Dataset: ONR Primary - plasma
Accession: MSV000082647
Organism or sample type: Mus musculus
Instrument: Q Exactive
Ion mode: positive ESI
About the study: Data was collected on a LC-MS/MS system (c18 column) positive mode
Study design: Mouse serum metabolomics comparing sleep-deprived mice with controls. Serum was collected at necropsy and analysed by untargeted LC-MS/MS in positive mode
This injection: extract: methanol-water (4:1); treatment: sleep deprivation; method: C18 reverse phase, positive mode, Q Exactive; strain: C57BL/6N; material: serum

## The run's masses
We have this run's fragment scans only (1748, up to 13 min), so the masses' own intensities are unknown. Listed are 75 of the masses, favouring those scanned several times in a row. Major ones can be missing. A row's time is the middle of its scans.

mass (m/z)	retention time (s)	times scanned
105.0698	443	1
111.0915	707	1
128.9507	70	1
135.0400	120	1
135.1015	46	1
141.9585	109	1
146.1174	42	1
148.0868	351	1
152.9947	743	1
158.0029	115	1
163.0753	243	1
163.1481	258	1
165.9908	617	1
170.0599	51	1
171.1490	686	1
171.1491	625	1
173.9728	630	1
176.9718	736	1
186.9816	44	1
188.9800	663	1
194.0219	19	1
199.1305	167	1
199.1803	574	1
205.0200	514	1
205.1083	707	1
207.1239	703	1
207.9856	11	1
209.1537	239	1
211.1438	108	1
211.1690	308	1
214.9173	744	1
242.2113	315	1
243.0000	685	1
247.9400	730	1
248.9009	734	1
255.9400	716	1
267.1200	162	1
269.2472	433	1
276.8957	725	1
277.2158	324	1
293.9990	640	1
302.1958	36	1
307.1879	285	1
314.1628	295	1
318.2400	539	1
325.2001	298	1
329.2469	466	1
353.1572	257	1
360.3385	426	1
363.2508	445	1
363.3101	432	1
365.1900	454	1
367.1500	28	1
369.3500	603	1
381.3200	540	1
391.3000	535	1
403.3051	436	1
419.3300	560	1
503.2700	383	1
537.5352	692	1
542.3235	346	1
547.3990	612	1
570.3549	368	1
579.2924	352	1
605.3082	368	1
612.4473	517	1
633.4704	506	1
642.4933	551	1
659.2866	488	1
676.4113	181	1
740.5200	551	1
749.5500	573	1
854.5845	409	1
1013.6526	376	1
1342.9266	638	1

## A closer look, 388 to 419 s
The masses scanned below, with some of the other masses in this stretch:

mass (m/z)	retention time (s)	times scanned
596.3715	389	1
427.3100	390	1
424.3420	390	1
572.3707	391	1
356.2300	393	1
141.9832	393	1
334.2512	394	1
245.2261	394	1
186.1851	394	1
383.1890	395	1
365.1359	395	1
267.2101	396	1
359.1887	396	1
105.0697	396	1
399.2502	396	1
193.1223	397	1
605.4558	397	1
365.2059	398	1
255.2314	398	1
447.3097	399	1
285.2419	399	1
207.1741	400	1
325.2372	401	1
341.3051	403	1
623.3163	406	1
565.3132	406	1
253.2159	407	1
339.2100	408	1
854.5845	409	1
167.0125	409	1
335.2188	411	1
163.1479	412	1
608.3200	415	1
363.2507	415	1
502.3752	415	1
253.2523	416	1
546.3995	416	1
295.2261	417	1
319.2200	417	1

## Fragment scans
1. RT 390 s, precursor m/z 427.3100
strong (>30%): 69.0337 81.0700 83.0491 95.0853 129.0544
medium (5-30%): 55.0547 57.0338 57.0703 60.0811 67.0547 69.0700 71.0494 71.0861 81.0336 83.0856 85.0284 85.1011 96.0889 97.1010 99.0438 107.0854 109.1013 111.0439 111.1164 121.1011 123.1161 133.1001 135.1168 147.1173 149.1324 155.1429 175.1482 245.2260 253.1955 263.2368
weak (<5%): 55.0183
Small ions: 155.1429 C10H19O+, 149.1324 C11H17+, 147.1173 C11H15+, 135.1168 C10H15+, 129.0544 C6H9O3+, 121.1011 C9H13+, 111.1164 C8H15+, 111.0439 C6H7O2+, 109.1013 C8H13+, 107.0854 C8H11+, 99.0438 C5H7O2+, 97.1010 C7H13+, 95.0853 C7H11+, 85.1011 C6H13+, 85.0284 C4H5O2+, 83.0856 C6H11+, 83.0491 C5H7O+, 81.0700 C6H9+, 81.0336 C5H5O+, 71.0861 C5H11+, 71.0494 C4H7O+, 69.0700 C5H9+, 69.0337 C4H5O+, 67.0547 C5H7+, 60.0811 C3H10N+, 57.0703 C4H9+, 57.0338 C3H5O+, 55.0547 C4H7+. Often a marker: 85.0284 (the acylcarnitine marker); isomers are possible. No confident formula. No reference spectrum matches.

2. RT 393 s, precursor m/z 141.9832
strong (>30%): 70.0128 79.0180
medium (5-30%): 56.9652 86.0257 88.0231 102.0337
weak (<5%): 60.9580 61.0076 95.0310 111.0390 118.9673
Small ions: 79.0180 C5H3O+. No confident formula. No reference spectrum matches.

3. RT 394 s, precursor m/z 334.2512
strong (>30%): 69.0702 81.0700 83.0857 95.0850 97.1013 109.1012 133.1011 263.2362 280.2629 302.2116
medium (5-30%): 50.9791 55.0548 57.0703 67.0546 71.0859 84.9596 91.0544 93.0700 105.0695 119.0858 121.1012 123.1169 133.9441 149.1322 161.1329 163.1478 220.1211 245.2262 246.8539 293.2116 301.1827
Small ions: 163.1478 C12H19+, 161.1329 C12H17+, 149.1322 C11H17+, 133.1011 C10H13+, 123.1169 C9H15+, 121.1012 C9H13+, 119.0858 C9H11+, 109.1012 C8H13+, 105.0695 C8H9+, 97.1013 C7H13+, 95.0850 C7H11+, 93.0700 C7H9+, 91.0544 C7H7+, 83.0857 C6H11+, 81.0700 C6H9+, 71.0859 C5H11+, 69.0702 C5H9+, 67.0546 C5H7+, 57.0703 C4H9+, 55.0548 C4H7+. No confident formula. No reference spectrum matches.

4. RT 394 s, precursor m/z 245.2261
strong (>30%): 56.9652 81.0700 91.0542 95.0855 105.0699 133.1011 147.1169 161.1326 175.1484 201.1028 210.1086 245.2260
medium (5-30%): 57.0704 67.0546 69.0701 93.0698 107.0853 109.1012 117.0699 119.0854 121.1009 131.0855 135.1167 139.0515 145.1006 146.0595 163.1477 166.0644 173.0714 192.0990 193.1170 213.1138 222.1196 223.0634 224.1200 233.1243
The ion is C18H29+. (p = 0.94).
Assigned peaks:
  245.2260 C18H29+ (precursor)
  175.1484 C13H19+ (C5H10 lost)
  163.1477 C12H19+ (C6H10 lost)
  161.1326 C12H17+ (C6H12 lost)
  147.1169 C11H15+ (C7H14 lost)
  145.1006 C11H13+
  135.1167 C10H15+
  133.1011 C10H13+
  131.0855 C10H11+
  121.1009 C9H13+
  119.0854 C9H11+
  117.0699 C9H9+
  109.1012 C8H13+
  107.0853 C8H11+
  105.0699 C8H9+
  95.0855 C7H11+
  93.0698 C7H9+
  91.0542 C7H7+
  81.0700 C6H9+
  69.0701 C5H9+
  67.0546 C5H7+
  57.0704 C4H9+

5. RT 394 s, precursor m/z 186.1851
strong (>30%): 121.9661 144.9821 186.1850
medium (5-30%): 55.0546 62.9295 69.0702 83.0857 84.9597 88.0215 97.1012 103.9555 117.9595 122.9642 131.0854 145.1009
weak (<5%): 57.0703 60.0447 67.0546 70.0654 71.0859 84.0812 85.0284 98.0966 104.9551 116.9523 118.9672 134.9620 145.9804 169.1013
Ion formula probably C11H24NO+. This spectrum alone may not be enough to confirm it. Much of the strong signal is not assigned to this ion.

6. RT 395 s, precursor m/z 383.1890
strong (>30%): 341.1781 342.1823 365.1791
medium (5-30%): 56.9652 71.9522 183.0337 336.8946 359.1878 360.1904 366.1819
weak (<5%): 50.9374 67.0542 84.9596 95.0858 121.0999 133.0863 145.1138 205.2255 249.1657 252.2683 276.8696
Precursor loses H2O to 365.1791, C2H2O to 341.1781. No confident formula. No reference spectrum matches.

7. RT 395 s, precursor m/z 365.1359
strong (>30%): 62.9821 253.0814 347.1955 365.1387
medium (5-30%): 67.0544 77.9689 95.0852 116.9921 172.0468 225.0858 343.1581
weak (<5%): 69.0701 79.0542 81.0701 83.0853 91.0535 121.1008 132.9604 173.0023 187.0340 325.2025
Ion formula probably C20H22NaO5+. This scan alone may not settle the call.

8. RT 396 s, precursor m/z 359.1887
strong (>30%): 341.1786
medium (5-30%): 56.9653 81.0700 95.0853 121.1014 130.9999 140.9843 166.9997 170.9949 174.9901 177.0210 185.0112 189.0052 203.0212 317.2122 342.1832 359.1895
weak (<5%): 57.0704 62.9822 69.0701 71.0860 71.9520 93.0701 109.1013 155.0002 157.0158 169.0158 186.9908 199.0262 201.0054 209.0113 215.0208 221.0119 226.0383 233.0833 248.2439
Probably not a sample metabolite as such: calcium adduct ion, CaC17H34NO2Cl+. (p = 0.53)

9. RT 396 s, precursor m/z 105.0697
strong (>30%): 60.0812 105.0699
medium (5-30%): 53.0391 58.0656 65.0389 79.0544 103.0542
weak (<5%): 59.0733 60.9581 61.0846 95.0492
The ion is C8H9+.

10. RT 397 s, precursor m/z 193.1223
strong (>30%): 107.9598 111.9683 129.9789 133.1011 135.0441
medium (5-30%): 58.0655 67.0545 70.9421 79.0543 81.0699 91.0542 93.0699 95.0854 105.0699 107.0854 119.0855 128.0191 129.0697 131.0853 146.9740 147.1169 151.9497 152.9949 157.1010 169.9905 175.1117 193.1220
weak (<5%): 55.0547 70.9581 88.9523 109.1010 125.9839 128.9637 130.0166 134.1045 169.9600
Ion formula probably C12H17O2+. This spectrum alone may not be enough to confirm it. (p = 0.83).
Assigned peaks:
  193.1220 C12H17O2+ (precursor)
  175.1117 C12H15O+ (H2O lost)
  157.1010 C12H13+ (2 H2O lost)
  147.1169 C11H15+ (CH2O2 lost)
  135.0441 C8H7O2+ (C4H10 lost)
  133.1011 C10H13+ (C2H4O2 lost)
  131.0853 C10H11+ (C2H6O2 lost)
  129.0697 C10H9+
  119.0855 C9H11+ (C3H6O2 lost)
  107.0854 C8H11+ (C4H6O2 lost)
  105.0699 C8H9+ (C4H8O2 lost)
  95.0854 C7H11+ (C5H6O2 lost)
  93.0699 C7H9+
  91.0542 C7H7+
  81.0699 C6H9+
  79.0543 C6H7+
  67.0545 C5H7+

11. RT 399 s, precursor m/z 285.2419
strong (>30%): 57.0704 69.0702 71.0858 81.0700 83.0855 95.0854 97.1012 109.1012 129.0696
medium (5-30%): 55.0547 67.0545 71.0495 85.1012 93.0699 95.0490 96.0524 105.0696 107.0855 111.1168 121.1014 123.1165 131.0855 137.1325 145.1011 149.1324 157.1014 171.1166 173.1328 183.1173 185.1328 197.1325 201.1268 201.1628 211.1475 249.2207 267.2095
Likely formula C17H32O3 ([M+H]+, ion C17H33O3+). (p = 0.88).
Assigned peaks:
  249.2207 C17H29O+ (2 H2O lost)
  201.1628 C15H21+
  149.1324 C11H17+
  145.1011 C11H13+
  137.1325 C10H17+
  131.0855 C10H11+
  123.1165 C9H15+
  121.1014 C9H13+
  111.1168 C8H15+
  109.1012 C8H13+
  107.0855 C8H11+
  105.0696 C8H9+
  97.1012 C7H13+
  95.0854 C7H11+
  95.0490 C6H7O+
  93.0699 C7H9+
  85.1012 C6H13+
  83.0855 C6H11+
  81.0700 C6H9+
  71.0858 C5H11+
  71.0495 C4H7O+
  69.0702 C5H9+
  67.0545 C5H7+
  57.0704 C4H9+
  55.0547 C4H7+
Candidates for C17H32O3 [M+H]+, with the chance of each:
  methyl 9-oxo-hexadecanoate, CCCCCCCC(=O)CCCCCCCC(=O)OC: 30%
  methyl 12-oxohexadecanoate, CCCCC(=O)CCCCCCCCCCC(=O)OC: 8%
  not listed: 62%

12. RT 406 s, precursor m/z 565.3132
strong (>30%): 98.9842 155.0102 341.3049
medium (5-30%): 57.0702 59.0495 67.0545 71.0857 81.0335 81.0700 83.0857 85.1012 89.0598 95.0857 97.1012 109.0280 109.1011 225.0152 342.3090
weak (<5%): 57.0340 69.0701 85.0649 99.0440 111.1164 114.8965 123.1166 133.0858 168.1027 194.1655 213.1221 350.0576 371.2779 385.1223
Probably LPI 18:0, C27H53O12P, as [M+H-2H2O]+. (p = 0.73).
Assigned peaks:
  341.3049 C21H41O3+
  225.0152 C6H10O7P+
  155.0102 C3H8O5P+
  123.1166 C9H15+
  109.1011 C8H13+
  109.0280 C6H5O2+
  98.9842 H4O4P+
  97.1012 C7H13+
  95.0857 C7H11+
  89.0598 C4H9O2+
  85.1012 C6H13+
  83.0857 C6H11+
  81.0700 C6H9+
  81.0335 C5H5O+
  71.0857 C5H11+
  67.0545 C5H7+
  59.0495 C3H7O+
  57.0702 C4H9+
  57.0340 C3H5O+

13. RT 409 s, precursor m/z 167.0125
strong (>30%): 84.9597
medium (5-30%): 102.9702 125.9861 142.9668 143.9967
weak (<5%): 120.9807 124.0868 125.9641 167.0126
Reads as inorganic or metal-containing ion. (p = 0.80)

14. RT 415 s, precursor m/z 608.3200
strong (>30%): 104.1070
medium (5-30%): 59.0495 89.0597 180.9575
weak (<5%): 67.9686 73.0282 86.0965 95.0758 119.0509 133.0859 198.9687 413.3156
Small ions: 104.1070 C5H14NO+, 89.0597 C4H9O2+, 59.0495 C3H7O+. Often a marker: 104.1070 (choline); isomers are possible. No confident formula. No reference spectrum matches.

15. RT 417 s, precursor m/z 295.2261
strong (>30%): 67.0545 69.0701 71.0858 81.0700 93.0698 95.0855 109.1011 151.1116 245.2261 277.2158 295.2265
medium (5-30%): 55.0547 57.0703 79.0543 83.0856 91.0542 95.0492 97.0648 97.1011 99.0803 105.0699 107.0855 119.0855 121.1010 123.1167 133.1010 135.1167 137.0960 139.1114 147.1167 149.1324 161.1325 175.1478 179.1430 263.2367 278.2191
The ion is C18H31O3+. (p = 1.00).
Assigned peaks:
  295.2265 C18H31O3+ (precursor)
  277.2158 C18H29O2+ (H2O lost)
  179.1430 C12H19O+
  175.1478 C13H19+
  161.1325 C12H17+
  151.1116 C10H15O+
  149.1324 C11H17+
  147.1167 C11H15+
  139.1114 C9H15O+
  137.0960 C9H13O+
  135.1167 C10H15+
  133.1010 C10H13+
  123.1167 C9H15+
  121.1010 C9H13+
  119.0855 C9H11+
  109.1011 C8H13+
  107.0855 C8H11+
  105.0699 C8H9+
  99.0803 C6H11O+
  97.1011 C7H13+
  97.0648 C6H9O+
  95.0855 C7H11+
  95.0492 C6H7O+
  93.0698 C7H9+
  91.0542 C7H7+
  83.0856 C6H11+
  81.0700 C6H9+
  79.0543 C6H7+
  71.0858 C5H11+
  69.0701 C5H9+
  67.0545 C5H7+
  57.0703 C4H9+
  55.0547 C4H7+

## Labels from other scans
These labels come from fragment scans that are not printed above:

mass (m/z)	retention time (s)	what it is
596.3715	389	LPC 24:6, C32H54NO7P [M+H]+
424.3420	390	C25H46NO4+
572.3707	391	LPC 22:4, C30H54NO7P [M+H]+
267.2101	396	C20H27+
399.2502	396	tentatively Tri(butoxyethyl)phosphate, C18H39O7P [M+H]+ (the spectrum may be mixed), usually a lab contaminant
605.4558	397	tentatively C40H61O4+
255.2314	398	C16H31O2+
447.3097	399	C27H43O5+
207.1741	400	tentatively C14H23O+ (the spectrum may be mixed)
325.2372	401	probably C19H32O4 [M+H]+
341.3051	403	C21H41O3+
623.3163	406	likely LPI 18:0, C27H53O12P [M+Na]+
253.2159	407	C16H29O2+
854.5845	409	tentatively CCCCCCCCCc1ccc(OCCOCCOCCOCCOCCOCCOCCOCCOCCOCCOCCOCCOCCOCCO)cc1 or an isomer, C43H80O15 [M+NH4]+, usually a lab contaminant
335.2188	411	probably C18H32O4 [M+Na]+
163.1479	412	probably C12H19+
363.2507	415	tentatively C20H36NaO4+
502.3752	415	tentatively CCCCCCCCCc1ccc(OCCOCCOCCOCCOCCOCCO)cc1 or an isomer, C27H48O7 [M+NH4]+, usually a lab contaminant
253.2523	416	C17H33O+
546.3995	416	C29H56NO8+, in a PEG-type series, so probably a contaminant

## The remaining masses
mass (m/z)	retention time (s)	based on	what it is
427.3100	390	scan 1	no label
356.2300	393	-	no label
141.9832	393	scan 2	no label
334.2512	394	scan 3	no label
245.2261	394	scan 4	C18H29+
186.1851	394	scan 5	tentatively C11H24NO+ (the spectrum may be mixed)
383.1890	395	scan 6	no label
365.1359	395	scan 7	tentatively C20H22NaO5+
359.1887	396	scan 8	probably a calcium adduct ion
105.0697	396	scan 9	probably C8H9+
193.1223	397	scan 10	tentatively C12H17O2+
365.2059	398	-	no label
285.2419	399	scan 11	probably C17H32O3 [M+H]+
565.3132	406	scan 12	likely LPI 18:0, C27H53O12P [M+H-2H2O]+
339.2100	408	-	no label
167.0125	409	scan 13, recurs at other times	probably an inorganic or metal-containing ion (perhaps background, or a peak's tail)
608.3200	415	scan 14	no label
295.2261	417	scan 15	C18H31O3+
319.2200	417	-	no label